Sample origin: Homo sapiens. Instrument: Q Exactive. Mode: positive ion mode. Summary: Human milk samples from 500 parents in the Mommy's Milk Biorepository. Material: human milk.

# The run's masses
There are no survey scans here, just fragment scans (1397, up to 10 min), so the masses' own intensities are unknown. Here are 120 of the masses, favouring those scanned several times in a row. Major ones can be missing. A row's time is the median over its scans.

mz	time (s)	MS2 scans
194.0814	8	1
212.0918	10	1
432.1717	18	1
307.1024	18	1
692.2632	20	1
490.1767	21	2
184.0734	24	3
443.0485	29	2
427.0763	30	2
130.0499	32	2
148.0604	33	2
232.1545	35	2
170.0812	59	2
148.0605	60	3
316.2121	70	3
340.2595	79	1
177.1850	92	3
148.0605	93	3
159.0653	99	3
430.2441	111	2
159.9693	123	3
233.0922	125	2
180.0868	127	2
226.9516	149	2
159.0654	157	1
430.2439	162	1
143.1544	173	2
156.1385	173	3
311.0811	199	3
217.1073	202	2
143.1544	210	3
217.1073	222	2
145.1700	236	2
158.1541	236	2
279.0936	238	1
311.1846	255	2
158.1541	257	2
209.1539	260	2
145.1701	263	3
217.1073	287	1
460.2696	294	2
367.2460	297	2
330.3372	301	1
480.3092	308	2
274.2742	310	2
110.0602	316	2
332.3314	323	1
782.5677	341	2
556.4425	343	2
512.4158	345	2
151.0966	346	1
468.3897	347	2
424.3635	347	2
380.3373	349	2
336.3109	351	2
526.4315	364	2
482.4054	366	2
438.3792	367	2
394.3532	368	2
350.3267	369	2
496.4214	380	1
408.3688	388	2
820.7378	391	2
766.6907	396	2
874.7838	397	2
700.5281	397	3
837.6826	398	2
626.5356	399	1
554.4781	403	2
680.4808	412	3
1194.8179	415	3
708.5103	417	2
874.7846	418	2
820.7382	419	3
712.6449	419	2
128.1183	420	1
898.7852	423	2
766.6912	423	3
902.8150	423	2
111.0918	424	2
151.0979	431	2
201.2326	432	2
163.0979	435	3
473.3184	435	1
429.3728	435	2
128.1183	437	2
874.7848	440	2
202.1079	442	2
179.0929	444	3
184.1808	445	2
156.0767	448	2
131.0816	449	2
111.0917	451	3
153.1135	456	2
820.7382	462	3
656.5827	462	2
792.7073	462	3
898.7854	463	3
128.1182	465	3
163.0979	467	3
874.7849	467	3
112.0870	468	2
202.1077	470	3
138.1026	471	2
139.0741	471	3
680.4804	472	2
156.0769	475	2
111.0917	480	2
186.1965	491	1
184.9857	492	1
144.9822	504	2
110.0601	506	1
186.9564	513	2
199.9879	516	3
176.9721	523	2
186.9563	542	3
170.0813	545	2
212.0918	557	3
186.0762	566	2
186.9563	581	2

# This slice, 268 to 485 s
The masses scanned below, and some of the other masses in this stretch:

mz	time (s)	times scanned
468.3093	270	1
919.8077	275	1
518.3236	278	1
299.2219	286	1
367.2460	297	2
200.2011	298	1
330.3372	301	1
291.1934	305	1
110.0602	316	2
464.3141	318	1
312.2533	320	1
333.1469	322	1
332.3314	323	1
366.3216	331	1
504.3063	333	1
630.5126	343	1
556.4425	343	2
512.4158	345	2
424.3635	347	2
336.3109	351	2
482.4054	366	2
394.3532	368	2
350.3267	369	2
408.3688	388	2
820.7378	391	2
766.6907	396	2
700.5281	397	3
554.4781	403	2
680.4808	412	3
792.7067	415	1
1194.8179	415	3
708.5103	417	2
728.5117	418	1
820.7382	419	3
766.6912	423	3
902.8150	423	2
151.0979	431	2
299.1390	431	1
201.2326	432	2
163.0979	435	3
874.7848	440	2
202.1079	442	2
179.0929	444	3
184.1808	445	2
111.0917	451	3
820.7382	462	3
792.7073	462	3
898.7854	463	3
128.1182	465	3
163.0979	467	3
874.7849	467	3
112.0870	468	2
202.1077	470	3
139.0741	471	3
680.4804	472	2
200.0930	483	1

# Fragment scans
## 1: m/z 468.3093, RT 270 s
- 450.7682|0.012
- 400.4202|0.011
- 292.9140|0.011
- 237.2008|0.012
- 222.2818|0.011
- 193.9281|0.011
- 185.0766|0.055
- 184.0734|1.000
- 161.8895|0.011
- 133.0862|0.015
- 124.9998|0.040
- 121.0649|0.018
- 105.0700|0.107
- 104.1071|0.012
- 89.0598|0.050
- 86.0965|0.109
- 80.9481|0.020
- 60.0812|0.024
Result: Ion formula C22H47NO7P+; adduct and structure open. (p = 0.99). Likely class: Glycerophospholipids.
Assigned peaks:
  86.0965: C5H12N+
  89.0598: C4H9O2+
  105.0700: C8H9+
  124.9998: C2H6O4P+
  184.0734: C5H15NO4P+

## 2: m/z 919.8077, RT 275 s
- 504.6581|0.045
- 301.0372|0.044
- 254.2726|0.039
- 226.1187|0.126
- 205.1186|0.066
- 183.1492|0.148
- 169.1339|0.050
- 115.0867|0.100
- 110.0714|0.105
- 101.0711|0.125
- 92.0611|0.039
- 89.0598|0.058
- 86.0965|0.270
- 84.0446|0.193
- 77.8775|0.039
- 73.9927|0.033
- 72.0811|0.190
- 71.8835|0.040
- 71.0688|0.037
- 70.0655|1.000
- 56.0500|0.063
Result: Fragments with one fitting formula: 169.1339 C9H17N2O+, 115.0867 C5H11N2O+, 110.0714 C5H8N3+, 101.0711 C4H9N2O+, 89.0598 C4H9O2+, 86.0965 C5H12N+, 84.0446 C4H6NO+, 72.0811 C4H10N+, 70.0655 C4H8N+. Formula: undetermined. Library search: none.

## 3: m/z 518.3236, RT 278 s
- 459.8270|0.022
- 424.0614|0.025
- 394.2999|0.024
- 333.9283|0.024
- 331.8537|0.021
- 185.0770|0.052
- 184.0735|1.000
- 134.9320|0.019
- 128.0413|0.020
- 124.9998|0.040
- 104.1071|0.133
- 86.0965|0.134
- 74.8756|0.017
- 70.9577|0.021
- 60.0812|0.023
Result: Level 3: LPC 18:3 | C26H48NO7P | [M+H]+.
Assigned peaks:
  86.0965: C5H12N+
  104.1071: C5H14NO+
  124.9998: C2H6O4P+
  184.0735: C5H15NO4P+

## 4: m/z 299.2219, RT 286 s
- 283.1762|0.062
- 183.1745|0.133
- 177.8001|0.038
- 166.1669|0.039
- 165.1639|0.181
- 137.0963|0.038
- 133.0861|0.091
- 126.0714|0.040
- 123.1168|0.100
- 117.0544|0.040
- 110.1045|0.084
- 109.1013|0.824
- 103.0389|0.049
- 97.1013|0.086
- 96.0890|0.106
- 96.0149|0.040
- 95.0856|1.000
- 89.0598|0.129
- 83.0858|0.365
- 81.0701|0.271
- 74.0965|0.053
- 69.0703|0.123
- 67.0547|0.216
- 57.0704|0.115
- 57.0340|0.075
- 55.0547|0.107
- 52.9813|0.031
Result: Ion formula C17H31O4+; adduct and structure open. (p = 0.99).
Assigned peaks:
  55.0547: C4H7+
  57.0340: C3H5O+
  57.0704: C4H9+
  67.0547: C5H7+
  69.0703: C5H9+
  81.0701: C6H9+
  83.0858: C6H11+
  95.0856: C7H11+
  97.1013: C7H13+
  103.0389: C4H7O3+
  109.1013: C8H13+
  123.1168: C9H15+
  165.1639: C12H21+
  183.1745: C12H23O+

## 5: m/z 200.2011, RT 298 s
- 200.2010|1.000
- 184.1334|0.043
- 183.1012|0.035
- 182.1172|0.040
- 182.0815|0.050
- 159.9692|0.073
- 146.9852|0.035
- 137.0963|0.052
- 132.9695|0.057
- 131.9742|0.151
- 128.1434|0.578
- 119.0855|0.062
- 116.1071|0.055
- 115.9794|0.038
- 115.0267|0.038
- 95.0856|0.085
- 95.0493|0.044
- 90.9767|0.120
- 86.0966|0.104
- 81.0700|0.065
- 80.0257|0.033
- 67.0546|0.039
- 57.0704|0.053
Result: Ion C12H26NO+, likely [M+H]+ of C12H25NO; structure open. (p = 0.91).
Assigned peaks:
  57.0704: C4H9+
  67.0546: C5H7+
  81.0700: C6H9+
  86.0966: C5H12N+
  95.0856: C7H11+
  116.1071: C6H14NO+ (C6H12 lost)
  128.1434: C8H18N+ (C4H8O lost)
  200.2010: precursor

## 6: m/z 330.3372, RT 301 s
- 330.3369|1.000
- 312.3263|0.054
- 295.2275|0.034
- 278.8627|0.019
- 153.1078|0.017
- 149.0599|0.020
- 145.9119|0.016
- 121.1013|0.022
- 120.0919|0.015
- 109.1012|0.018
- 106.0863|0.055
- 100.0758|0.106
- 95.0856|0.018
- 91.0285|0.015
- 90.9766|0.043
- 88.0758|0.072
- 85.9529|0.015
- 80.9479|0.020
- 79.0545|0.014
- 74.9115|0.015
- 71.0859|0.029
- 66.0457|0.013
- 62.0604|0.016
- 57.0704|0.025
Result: Ion formula C20H44NO2+; adduct and structure open. (p = 1.00).
Assigned peaks:
  57.0704: C4H9+
  71.0859: C5H11+
  79.0545: C6H7+
  95.0856: C7H11+
  109.1012: C8H13+
  121.1013: C9H13+
  312.3263: C20H42NO+ (H2O lost)
  330.3369: precursor

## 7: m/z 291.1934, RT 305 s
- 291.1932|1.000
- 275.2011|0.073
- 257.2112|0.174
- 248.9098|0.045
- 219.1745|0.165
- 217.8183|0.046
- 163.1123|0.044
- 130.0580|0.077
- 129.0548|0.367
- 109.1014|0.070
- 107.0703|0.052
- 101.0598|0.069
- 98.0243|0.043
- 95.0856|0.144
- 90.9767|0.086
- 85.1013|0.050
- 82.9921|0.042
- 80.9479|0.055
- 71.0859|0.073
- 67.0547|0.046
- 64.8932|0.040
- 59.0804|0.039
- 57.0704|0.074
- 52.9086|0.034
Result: Ion C16H28NaO3+, likely [M+Na]+ of C16H28O3; structure open. Another ion of the same compound would help confirm this. (p = 0.91).
Assigned peaks:
  57.0704: C4H9+
  67.0547: C5H7+
  71.0859: C5H11+
  85.1013: C6H13+
  95.0856: C7H11+
  101.0598: C5H9O2+
  107.0703: C4H11O3+
  109.1014: C8H13+
  129.0548: C6H9O3+
  163.1123: C11H15O+
  219.1745: C15H23O+
  291.1932: precursor

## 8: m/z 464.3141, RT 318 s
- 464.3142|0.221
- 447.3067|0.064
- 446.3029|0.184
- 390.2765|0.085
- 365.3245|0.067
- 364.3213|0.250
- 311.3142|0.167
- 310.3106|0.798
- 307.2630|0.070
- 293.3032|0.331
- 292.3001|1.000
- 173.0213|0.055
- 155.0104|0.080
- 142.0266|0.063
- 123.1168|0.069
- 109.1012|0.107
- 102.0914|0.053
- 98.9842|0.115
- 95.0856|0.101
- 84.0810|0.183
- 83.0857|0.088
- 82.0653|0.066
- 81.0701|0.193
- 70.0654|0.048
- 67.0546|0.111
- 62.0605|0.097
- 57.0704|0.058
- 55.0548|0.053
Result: Lipid LPE O-18:2 (C23H46NO6P, [M+H]+); chains and positions are not fixed. (p = 0.95).
Assigned peaks:
  55.0548: C4H7+
  57.0704: C4H9+
  62.0605: C2H8NO+
  67.0546: C5H7+
  70.0654: C4H8N+
  81.0701: C6H9+
  82.0653: C5H8N+
  83.0857: C6H11+
  84.0810: C5H10N+
  95.0856: C7H11+
  98.9842: H4O4P+
  102.0914: C5H12NO+
  109.1012: C8H13+
  123.1168: C9H15+
  142.0266: C2H9NO4P+
  155.0104: C3H8O5P+
  173.0213: C3H10O6P+
  292.3001: C20H38N+
  307.2630: C20H35O2+
  310.3106: C20H40NO+
  364.3213: C23H42NO2+
  390.2765: C20H41NO4P+ (C3H6O2 lost)
  446.3029: C23H45NO5P+ (H2O lost)
  464.3142: precursor

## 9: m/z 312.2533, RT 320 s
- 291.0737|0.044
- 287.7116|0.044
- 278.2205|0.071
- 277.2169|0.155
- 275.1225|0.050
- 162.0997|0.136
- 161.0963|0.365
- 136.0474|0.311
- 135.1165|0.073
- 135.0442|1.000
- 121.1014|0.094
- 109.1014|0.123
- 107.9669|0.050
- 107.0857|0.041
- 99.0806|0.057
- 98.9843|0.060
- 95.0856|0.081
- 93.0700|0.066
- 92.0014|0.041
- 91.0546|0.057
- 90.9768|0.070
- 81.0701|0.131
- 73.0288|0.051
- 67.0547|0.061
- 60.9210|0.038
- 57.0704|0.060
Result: Ion formula C18H34NO3+; adduct and structure open. (p = 0.98).
Assigned peaks:
  57.0704: C4H9+
  67.0547: C5H7+
  73.0288: C3H5O2+
  81.0701: C6H9+
  91.0546: C7H7+
  93.0700: C7H9+
  95.0856: C7H11+
  99.0806: C6H11O+
  107.0857: C8H11+
  109.1014: C8H13+
  121.1014: C9H13+
  135.0442: C8H7O2+
  135.1165: C10H15+
  161.0963: C11H13O+
  277.2169: C18H29O2+ (H2O + NH3 lost)

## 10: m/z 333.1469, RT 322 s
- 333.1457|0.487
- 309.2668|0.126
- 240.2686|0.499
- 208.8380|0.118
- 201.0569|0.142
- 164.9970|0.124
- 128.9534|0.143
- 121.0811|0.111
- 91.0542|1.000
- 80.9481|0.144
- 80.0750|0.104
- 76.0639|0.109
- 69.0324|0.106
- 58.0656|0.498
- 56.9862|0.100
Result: Ion formula C20H22NaO3+; adduct and structure open. Another ion of the same compound would help confirm this.

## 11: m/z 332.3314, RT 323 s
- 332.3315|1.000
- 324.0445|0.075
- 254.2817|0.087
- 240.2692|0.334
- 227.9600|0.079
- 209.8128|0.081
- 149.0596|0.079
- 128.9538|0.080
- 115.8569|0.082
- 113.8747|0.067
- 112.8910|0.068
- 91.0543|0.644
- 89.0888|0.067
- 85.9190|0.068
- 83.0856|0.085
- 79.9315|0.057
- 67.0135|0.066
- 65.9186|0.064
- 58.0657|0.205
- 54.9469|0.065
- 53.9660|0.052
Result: Ion formula C23H42N+; adduct and structure open. (p = 1.00). Likely class: Benzene and substituted derivatives.
Assigned peaks:
  58.0657: C3H8N+
  83.0856: C6H11+
  91.0543: C7H7+
  240.2692: C16H34N+ (C7H8 lost)
  332.3315: precursor

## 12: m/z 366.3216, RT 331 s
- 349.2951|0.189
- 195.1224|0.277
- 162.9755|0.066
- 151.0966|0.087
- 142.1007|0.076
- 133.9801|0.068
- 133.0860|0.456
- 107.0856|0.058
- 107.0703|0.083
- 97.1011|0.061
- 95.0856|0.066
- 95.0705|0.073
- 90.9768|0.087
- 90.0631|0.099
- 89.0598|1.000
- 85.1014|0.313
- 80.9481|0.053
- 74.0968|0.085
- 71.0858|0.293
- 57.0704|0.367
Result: Ion C19H44NO5+, likely [M+NH4]+ of C19H40O5; structure open. (p = 0.94). Likely class: Organooxygen compounds.
Candidates for C19H40O5 [M+NH4]+, with the chance of each:
  2-[2-[2-(2-undecoxyethoxy)ethoxy]ethoxy]ethanol, CCCCCCCCCCCOCCOCCOCCOCCO (0.49)
  none of these (0.51)
Assigned peaks:
  57.0704: C4H9+
  71.0858: C5H11+
  85.1014: C6H13+
  95.0856: C7H11+
  97.1011: C7H13+
  107.0703: C4H11O3+
  107.0856: C8H11+
  151.0966: C6H15O4+
  195.1224: C8H19O5+
  349.2951: C19H41O5+ (NH3 lost)

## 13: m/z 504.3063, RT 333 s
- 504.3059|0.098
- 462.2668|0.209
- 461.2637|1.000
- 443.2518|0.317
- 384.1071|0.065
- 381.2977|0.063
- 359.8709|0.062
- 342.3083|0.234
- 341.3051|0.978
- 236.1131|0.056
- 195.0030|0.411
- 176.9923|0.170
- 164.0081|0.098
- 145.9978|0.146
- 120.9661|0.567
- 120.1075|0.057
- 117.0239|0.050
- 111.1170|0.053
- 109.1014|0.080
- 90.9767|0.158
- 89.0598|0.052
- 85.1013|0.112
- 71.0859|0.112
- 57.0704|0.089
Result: A weak lead: LPE 18:0, C23H48NO7P, [M+Na]+. (p = 0.62).
Assigned peaks:
  57.0704: C4H9+
  71.0859: C5H11+
  85.1013: C6H13+
  89.0598: C4H9O2+
  109.1014: C8H13+
  111.1170: C8H15+
  145.9978: C2H6NNaO3P+
  164.0081: C2H8NNaO4P+
  176.9923: C3H7NaO5P+
  195.0030: C3H9NaO6P+
  341.3051: C21H41O3+
  381.2977: C21H42NaO4+
  461.2637: C21H43NaO7P+ (C2H5N lost)
  504.3059: precursor

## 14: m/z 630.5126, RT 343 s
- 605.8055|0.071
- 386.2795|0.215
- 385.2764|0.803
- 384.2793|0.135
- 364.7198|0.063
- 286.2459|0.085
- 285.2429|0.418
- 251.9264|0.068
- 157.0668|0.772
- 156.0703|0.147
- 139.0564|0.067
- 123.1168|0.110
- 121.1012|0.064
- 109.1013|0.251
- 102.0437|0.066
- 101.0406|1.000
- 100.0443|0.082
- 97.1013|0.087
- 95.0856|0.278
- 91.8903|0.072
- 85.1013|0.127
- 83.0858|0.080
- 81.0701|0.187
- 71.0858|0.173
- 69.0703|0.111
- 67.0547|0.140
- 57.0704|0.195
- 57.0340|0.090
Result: Fragments with one fitting formula: 123.1168 C9H15+, 121.1012 C9H13+, 109.1013 C8H13+, 97.1013 C7H13+, 95.0856 C7H11+, 85.1013 C6H13+, 83.0858 C6H11+, 81.0701 C6H9+, 71.0858 C5H11+, 69.0703 C5H9+, 67.0547 C5H7+, 57.0340 C3H5O+. Formula: undetermined. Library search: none.

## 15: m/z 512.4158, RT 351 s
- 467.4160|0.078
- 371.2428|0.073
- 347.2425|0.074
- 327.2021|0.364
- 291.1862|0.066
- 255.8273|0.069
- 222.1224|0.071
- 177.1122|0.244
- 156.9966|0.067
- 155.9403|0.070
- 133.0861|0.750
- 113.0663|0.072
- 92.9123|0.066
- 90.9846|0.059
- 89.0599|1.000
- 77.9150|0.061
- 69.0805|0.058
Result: [M+NH4]+ of C26H54O8; a weak lead is Dodecylheptaglycol, CCCCCCCCCCCCOCCOCCOCCOCCOCCOCCOCCO or something close to it. (p = 0.58). Likely class: Organooxygen compounds. This scan alone may not settle the call.
Assigned peaks:
  89.0599: C4H9O2+
  133.0861: C6H13O3+
  177.1122: C8H17O4+
  327.2021: C14H31O8+

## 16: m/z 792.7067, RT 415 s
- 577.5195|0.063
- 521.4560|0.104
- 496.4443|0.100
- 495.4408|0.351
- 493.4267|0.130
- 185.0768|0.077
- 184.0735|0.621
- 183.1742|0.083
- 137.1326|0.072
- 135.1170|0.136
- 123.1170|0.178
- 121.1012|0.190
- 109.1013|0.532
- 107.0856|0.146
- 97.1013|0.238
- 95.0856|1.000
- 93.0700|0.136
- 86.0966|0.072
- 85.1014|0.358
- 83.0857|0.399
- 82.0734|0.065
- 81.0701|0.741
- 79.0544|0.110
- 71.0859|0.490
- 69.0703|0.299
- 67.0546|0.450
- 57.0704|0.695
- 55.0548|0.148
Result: Fragments with one fitting formula: 137.1326 C10H17+, 135.1170 C10H15+, 123.1170 C9H15+, 121.1012 C9H13+, 109.1013 C8H13+, 107.0856 C8H11+, 97.1013 C7H13+, 95.0856 C7H11+, 93.0700 C7H9+, 86.0966 C5H12N+, 85.1014 C6H13+, 83.0857 C6H11+, 81.0701 C6H9+, 79.0544 C6H7+, 71.0859 C5H11+, 69.0703 C5H9+, 67.0546 C5H7+. Formula: undetermined. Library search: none.

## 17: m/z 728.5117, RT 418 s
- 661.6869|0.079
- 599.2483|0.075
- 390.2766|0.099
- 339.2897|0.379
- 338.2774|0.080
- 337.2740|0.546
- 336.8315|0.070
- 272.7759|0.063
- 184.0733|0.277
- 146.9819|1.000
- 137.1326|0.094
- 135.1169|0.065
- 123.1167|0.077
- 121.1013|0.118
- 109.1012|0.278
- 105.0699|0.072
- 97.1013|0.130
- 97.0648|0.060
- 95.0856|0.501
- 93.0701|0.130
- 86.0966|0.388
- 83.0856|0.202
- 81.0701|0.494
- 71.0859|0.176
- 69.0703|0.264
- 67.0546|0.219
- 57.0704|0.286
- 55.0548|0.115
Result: Fragments with one fitting formula: 137.1326 C10H17+, 135.1169 C10H15+, 123.1167 C9H15+, 121.1013 C9H13+, 109.1012 C8H13+, 105.0699 C8H9+, 97.1013 C7H13+, 97.0648 C6H9O+, 95.0856 C7H11+, 93.0701 C7H9+, 86.0966 C5H12N+, 83.0856 C6H11+, 81.0701 C6H9+, 71.0859 C5H11+, 69.0703 C5H9+, 67.0546 C5H7+. Formula: undetermined. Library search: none.

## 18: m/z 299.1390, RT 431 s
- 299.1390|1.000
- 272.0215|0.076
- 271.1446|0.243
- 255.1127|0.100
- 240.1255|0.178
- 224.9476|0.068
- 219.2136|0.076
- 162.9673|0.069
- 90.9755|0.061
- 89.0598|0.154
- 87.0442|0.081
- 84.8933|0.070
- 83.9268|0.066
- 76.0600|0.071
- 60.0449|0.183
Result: Ion formula probably C17H19N2O3+. (p = 0.55).
Assigned peaks:
  60.0449: C2H6NO+
  87.0442: C4H7O2+
  240.1255: C15H16N2O+•
  255.1127: C15H15N2O2+ (C2H4O lost)
  271.1446: C16H19N2O2+ (CO lost)
  299.1390: precursor

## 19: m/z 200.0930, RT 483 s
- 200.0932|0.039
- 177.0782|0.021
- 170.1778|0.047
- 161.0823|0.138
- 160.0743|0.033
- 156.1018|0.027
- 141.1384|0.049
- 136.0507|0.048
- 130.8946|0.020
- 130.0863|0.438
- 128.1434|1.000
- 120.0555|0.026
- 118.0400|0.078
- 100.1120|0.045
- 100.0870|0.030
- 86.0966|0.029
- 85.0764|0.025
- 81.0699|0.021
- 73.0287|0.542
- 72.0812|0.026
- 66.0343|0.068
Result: Ion formula probably C10H10N5+. The call may need more than this one scan. Some main peaks are unassigned, so the spectrum may be mixed.

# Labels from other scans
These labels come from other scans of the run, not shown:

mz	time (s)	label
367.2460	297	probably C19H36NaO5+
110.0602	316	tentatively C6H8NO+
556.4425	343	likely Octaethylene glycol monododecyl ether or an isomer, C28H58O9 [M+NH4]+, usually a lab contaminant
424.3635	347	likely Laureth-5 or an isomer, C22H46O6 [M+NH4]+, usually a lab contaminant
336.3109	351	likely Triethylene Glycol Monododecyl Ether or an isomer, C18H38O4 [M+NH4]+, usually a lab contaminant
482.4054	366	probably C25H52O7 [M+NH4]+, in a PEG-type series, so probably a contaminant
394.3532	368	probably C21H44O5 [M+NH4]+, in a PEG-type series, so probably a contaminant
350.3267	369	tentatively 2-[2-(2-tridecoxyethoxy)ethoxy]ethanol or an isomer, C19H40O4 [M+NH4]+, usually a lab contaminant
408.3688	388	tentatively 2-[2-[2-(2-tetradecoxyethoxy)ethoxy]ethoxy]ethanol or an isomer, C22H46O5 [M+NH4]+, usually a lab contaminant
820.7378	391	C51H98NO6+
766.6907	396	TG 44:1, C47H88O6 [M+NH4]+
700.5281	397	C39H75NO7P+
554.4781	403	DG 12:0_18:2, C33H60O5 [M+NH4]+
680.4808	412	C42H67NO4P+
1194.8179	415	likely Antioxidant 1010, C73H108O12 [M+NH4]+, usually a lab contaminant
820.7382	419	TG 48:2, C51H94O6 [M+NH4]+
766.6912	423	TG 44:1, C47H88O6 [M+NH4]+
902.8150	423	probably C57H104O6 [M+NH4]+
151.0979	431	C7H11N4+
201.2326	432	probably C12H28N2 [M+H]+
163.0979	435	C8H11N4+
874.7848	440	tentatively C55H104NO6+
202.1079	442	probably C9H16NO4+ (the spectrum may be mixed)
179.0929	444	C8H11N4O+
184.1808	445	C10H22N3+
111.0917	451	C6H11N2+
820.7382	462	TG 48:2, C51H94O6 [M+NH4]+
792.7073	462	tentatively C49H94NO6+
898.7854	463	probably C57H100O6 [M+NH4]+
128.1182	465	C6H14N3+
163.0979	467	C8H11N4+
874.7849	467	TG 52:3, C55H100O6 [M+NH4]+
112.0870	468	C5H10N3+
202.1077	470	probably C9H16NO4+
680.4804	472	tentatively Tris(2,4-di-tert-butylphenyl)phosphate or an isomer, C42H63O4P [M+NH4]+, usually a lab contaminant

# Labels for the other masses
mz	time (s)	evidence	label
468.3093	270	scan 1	C22H47NO7P+
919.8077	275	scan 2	unlabelled
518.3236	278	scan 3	LPC 18:3, C26H48NO7P [M+H]+
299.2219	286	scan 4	C17H31O4+
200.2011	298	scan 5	probably C12H25NO [M+H]+
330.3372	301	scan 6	C20H44NO2+
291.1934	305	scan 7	probably C16H28O3 [M+Na]+
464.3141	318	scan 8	LPE O-18:2, C23H46NO6P [M+H]+
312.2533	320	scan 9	C18H34NO3+
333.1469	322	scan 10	probably C20H22NaO3+
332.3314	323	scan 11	C23H42N+
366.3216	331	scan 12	probably C19H40O5 [M+NH4]+
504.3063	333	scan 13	tentatively LPE 18:0, C23H48NO7P [M+Na]+
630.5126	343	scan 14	unlabelled
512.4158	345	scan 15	tentatively Dodecylheptaglycol or an isomer, C26H54O8 [M+NH4]+, usually a lab contaminant
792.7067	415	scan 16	unlabelled
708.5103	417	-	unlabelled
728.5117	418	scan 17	unlabelled
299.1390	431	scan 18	tentatively C17H19N2O3+
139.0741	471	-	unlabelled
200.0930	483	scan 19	tentatively C10H10N5+ (the spectrum may be mixed)